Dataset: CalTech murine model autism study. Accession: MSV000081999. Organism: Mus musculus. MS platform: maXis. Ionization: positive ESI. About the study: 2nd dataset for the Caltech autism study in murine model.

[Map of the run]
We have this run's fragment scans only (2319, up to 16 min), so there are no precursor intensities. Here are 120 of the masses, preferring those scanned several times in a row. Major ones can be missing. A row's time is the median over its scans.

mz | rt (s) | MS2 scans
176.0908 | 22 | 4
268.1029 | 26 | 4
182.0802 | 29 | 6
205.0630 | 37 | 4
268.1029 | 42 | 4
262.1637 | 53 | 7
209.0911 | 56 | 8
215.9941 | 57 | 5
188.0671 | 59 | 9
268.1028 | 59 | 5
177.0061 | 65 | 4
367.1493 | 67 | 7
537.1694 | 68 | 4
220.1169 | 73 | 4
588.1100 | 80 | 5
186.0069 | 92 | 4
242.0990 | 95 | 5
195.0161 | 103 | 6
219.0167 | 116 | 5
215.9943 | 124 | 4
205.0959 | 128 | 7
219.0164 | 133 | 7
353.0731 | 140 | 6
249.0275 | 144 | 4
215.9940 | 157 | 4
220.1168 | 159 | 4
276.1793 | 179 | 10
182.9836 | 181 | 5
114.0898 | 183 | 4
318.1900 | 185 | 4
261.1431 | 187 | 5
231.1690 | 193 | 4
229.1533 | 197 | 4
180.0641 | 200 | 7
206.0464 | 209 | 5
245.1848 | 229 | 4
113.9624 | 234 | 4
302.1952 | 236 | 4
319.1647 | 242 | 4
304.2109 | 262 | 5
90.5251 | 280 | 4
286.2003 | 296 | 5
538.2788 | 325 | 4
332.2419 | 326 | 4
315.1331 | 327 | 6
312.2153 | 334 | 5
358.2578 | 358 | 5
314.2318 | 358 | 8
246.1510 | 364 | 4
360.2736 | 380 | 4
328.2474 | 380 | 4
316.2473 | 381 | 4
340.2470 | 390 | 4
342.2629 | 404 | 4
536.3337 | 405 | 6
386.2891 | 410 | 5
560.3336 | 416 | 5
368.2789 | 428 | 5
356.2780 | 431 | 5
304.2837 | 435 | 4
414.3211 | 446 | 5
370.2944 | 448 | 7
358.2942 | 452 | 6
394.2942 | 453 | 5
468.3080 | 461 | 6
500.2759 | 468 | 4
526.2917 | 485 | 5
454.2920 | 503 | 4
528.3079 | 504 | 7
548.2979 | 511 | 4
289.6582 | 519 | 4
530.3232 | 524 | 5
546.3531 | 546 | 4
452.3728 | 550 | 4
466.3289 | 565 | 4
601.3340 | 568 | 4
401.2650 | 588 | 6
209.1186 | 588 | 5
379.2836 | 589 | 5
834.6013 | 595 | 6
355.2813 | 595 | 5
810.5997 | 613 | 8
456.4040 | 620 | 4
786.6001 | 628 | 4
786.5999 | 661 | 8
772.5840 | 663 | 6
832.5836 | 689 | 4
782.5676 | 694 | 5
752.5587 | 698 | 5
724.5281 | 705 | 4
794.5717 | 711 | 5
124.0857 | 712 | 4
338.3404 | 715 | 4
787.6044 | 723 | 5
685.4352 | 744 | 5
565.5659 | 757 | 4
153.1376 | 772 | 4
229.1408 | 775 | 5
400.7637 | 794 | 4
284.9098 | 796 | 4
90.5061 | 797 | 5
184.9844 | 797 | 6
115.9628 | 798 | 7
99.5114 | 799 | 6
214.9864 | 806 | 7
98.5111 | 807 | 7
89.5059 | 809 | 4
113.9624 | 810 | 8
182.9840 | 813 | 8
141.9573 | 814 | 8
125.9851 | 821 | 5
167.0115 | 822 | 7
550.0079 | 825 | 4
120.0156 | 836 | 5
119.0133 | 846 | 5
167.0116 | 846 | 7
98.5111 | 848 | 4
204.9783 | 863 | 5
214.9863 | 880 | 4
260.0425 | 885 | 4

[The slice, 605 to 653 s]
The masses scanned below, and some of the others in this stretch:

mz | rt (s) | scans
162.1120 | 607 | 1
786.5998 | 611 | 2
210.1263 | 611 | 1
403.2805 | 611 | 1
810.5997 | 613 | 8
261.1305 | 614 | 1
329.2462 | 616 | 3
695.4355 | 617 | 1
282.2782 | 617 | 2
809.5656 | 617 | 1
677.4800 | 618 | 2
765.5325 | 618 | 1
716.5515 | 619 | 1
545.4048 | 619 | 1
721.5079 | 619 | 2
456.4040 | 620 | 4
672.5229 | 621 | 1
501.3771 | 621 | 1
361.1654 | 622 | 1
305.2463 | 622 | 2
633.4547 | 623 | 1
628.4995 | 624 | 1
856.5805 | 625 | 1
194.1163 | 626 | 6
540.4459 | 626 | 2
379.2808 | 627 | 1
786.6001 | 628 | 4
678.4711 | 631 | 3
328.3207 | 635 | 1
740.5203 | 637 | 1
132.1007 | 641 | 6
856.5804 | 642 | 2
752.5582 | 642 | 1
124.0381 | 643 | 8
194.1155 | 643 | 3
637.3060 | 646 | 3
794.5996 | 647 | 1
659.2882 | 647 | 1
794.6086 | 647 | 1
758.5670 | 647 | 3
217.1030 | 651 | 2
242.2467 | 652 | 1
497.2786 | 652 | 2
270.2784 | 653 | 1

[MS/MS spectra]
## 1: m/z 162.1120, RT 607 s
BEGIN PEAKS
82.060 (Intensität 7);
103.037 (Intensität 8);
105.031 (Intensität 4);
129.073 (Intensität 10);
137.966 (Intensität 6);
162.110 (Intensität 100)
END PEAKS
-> Ion formula C7H16NO3+; adduct and structure open.

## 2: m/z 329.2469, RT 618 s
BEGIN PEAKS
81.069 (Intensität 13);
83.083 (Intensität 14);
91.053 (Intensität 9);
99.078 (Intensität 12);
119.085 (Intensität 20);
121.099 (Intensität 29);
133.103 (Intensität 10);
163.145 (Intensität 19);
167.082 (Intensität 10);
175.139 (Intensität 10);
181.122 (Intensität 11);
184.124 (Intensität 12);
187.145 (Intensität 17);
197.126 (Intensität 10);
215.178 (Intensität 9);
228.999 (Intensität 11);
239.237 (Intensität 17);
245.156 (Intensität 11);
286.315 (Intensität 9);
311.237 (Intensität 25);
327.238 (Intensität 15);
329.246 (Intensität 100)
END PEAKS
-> Ion formula C22H33O2+; adduct and structure open. This scan alone may not settle the call.

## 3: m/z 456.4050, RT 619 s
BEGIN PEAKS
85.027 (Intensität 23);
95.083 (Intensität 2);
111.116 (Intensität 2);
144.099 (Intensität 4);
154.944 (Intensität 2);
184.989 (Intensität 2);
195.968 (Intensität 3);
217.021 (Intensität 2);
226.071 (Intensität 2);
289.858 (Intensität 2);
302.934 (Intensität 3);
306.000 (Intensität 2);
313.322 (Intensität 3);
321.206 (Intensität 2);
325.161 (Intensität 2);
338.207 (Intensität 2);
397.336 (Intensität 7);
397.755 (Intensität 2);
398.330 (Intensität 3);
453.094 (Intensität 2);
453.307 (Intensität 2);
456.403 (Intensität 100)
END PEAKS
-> Ion formula probably C27H54NO4+. Confidence 0.85.

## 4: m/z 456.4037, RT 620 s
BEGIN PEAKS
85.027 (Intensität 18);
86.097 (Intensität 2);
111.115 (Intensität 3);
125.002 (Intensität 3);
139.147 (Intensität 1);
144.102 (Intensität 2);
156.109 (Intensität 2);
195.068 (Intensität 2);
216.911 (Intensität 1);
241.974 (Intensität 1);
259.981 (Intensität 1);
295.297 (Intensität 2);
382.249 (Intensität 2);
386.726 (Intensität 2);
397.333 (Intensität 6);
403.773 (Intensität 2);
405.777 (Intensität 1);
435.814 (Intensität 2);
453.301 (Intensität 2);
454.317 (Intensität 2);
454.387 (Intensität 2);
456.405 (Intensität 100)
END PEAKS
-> Small ions: 139.147 C10H19+. Formula: undetermined. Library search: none.

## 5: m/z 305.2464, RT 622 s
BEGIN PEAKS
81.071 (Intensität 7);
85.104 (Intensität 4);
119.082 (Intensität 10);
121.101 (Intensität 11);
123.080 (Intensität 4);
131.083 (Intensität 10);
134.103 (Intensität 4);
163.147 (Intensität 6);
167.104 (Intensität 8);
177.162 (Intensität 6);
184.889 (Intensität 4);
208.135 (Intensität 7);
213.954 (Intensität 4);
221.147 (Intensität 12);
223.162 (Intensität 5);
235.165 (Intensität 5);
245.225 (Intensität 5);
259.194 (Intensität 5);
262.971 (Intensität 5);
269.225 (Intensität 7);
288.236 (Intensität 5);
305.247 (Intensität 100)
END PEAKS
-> Losses from the precursor: 2 H2O to 269.225, C2H4O2 to 245.225. Ion formula C20H33O2+; adduct and structure open.

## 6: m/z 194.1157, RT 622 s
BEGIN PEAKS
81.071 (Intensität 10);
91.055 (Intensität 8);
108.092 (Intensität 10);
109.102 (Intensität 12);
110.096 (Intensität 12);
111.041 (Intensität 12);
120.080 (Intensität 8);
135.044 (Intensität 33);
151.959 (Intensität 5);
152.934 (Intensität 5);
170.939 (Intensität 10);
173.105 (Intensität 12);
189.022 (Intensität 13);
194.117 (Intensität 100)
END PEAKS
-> Ion formula C11H16NO2+; adduct and structure open. This scan alone may not settle the call.

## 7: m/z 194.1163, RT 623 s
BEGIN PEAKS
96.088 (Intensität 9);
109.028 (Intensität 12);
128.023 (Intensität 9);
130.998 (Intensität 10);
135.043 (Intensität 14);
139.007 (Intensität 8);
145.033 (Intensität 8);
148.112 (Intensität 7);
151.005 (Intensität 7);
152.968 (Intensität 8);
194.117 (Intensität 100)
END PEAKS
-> Losses from the precursor: C3H9N to 135.043. Ion formula probably C11H16NO2+.

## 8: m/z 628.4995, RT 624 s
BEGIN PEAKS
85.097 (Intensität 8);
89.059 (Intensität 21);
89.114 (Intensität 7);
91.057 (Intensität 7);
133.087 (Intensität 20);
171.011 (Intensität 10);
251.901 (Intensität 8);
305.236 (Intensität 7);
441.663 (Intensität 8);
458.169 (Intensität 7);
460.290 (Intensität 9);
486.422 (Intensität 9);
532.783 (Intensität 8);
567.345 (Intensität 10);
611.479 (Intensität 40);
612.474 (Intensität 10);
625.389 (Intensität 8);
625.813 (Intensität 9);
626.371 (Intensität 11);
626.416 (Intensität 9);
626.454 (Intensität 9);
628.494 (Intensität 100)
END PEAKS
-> Ion formula probably C32H70NO10+. This scan alone may not settle the call.

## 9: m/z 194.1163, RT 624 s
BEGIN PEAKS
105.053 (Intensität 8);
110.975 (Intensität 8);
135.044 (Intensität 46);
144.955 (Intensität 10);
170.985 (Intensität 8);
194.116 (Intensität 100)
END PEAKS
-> Ion formula C11H16NO2+; adduct and structure open. This scan alone may not settle the call.

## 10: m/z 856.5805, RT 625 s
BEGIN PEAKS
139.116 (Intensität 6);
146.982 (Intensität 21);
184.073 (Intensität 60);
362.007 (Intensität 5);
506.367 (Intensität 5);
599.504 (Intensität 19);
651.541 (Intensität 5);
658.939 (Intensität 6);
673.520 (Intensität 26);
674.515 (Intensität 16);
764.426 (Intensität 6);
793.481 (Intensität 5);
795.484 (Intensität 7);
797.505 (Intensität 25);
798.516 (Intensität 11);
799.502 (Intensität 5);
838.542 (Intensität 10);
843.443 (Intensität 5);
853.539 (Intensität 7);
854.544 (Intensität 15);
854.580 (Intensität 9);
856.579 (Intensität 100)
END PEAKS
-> Losses from the precursor: C3H9N to 797.505. Ion formula probably C48H84NNaO8P+. Confidence 0.75.

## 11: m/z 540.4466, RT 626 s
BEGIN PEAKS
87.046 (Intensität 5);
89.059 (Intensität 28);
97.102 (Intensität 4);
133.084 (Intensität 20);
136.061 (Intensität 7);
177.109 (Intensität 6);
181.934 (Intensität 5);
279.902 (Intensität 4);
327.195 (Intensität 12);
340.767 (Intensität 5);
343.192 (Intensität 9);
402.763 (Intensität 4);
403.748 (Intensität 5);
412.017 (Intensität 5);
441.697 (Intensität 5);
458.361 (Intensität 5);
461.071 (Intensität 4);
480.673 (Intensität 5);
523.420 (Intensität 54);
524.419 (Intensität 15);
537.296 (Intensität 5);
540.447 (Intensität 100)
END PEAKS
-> Losses from the precursor: NH3 to 523.420. Ion formula probably C28H62NO8+. Confidence 0.58.
Possible structures for C28H58O8 [M+NH4]+ (probability): 38% CCCCCCCCCCCCCCOCCOCCOCCOCCOCCOCCOCCO; 62% something else

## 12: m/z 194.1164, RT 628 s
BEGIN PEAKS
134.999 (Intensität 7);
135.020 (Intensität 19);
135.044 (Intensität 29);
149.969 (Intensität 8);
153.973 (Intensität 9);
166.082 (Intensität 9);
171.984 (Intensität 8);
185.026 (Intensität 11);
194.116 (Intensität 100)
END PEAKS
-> Ion formula probably C11H16NO2+.

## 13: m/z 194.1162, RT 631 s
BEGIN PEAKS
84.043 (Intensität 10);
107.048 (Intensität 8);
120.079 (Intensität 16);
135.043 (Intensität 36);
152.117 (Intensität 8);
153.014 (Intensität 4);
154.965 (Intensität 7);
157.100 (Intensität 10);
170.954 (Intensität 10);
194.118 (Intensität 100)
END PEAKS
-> Losses from the precursor: C3H9N to 135.043. Small ions: 152.117 C8H14N3+, 84.043 C4H6NO+. Often a marker: 84.043 (glutamate or glutamine fragment); isomers are possible. Formula: undetermined. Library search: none.

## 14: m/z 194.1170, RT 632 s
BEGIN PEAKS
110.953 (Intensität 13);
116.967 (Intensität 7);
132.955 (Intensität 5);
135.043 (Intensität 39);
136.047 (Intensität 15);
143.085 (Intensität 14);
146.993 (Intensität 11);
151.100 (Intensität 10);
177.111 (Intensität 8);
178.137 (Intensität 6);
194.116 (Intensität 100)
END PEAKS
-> Losses from the precursor: C3H9N to 135.043. Ion formula probably C11H16NO2+.

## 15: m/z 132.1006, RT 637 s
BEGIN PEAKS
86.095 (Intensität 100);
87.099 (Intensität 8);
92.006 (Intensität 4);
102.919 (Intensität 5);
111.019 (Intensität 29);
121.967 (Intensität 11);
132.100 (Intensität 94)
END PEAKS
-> Losses from the precursor: CH2O2 to 86.095. Likely formula C6H13NO2 ([M+H]+, ion C6H14NO2+). This scan alone may not settle the call. Confidence 0.77.
Possible structures for C6H13NO2 [M+H]+ (probability): 46% Leucine, CC(C)CC(N)C(=O)O; 4% Isoleucine, CCC(C)C(N)C(=O)O; 50% something else

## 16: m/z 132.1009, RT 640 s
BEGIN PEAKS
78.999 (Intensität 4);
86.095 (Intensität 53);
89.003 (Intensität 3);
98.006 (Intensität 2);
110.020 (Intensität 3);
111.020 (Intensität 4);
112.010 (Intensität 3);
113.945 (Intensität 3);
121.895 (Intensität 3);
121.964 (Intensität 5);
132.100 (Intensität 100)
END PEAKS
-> Losses from the precursor: CH2O2 to 86.095. Tentatively Leucine, CC(C)CC(N)C(=O)O or a related isomer (C6H13NO2, [M+H]+). This scan alone may not settle the call. Confidence 0.51.

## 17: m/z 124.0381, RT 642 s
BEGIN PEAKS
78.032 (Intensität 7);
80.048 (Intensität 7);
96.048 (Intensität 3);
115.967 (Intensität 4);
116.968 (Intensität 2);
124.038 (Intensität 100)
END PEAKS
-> Losses from the precursor: CO2 to 80.048, CH2O2 to 78.032. Ion formula C6H6NO2+; adduct and structure open. This scan alone may not settle the call.

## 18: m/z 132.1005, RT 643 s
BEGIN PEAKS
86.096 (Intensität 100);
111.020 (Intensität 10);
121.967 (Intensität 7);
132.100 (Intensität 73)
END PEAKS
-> Losses from the precursor: CH2O2 to 86.096. Small ions: 86.096 C5H12N+. Often a marker: 86.096 (leucine or isoleucine immonium); isomers are possible. Formula: undetermined. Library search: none.

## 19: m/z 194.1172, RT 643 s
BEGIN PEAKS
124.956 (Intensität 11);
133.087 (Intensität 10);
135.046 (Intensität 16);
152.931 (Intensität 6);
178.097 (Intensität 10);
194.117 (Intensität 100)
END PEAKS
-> Likely formula C11H15NO2 ([M+H]+, ion C11H16NO2+).

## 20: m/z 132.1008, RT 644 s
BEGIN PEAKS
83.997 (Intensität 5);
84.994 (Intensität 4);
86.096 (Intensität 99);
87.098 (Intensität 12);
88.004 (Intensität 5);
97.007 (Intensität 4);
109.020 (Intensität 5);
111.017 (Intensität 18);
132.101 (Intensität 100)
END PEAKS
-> Losses from the precursor: CH2O2 to 86.096. Tentatively Leucine, CC(C)CC(N)C(=O)O or a related isomer (C6H13NO2, [M+H]+). This scan alone may not settle the call. Confidence 0.57.

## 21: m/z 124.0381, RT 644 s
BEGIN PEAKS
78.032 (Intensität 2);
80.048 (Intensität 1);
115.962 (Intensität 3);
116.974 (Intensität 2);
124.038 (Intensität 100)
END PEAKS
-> Losses from the precursor: CO2 to 80.048, CH2O2 to 78.032. Ion formula probably C6H6NO2+. This scan alone may not settle the call.

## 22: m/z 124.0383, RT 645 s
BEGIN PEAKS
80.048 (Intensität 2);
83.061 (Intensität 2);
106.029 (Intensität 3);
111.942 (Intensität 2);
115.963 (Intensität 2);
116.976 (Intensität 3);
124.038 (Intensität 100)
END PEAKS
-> Losses from the precursor: CO2 to 80.048. Ion formula probably C6H6NO2+. This scan alone may not settle the call.

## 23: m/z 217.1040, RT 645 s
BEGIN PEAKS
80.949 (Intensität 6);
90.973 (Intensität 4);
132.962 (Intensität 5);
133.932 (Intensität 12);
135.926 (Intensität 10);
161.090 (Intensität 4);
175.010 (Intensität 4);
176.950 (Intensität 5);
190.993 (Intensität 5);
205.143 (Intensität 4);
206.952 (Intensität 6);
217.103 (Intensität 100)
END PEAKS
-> Likely inorganic or metal-containing ion. This scan alone may not settle the call. Confidence 0.78.

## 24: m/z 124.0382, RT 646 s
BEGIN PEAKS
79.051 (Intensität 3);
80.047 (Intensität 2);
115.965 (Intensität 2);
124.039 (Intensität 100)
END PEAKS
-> Ion formula C6H6NO2+; adduct and structure open. This scan alone may not settle the call.

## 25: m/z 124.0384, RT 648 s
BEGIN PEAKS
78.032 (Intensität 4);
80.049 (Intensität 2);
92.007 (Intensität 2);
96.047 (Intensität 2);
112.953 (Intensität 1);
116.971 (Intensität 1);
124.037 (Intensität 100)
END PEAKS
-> Losses from the precursor: CO2 to 80.049, CH2O2 to 78.032. Ion formula probably C6H6NO2+. This scan alone may not settle the call.

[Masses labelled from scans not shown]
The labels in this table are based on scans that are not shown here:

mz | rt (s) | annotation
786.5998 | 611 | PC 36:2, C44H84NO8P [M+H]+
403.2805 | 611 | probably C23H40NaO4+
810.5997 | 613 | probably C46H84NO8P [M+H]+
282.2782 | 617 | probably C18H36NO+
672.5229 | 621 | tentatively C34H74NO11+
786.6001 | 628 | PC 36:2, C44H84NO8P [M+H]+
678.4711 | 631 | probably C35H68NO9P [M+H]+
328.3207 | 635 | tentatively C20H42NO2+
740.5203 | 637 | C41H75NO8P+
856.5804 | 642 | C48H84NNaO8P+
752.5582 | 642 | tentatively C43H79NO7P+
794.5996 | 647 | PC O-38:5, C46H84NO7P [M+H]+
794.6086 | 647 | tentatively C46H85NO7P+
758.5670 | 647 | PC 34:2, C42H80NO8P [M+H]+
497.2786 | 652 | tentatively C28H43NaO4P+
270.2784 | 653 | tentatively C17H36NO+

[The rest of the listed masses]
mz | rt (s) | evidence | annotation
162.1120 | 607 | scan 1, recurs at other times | probably C7H16NO3+ (perhaps background, or a peak's tail)
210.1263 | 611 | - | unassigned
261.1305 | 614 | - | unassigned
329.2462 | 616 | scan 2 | probably C22H33O2+
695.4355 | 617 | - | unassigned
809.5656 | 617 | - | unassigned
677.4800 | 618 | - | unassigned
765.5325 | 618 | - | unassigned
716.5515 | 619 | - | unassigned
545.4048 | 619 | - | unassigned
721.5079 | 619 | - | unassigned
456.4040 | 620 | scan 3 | tentatively C27H54NO4+
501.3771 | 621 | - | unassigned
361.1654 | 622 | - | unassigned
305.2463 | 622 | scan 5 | probably C20H33O2+
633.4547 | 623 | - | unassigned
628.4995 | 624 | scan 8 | tentatively C32H70NO10+
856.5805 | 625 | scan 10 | tentatively C48H84NNaO8P+
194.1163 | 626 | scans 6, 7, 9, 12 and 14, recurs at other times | probably C11H16NO2+ (perhaps background, or a peak's tail)
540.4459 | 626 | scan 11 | tentatively C28H62NO8+
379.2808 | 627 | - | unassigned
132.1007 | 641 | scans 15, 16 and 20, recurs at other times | tentatively Leucine or an isomer, C6H13NO2 [M+H]+ (perhaps background, or a peak's tail)
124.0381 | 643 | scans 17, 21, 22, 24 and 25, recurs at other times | probably C6H6NO2+ (perhaps background, or a peak's tail)
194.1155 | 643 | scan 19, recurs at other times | probably C11H15NO2 [M+H]+ (perhaps background, or a peak's tail)
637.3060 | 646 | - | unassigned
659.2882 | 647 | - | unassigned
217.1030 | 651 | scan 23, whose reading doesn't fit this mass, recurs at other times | unassigned (perhaps background, or a peak's tail)
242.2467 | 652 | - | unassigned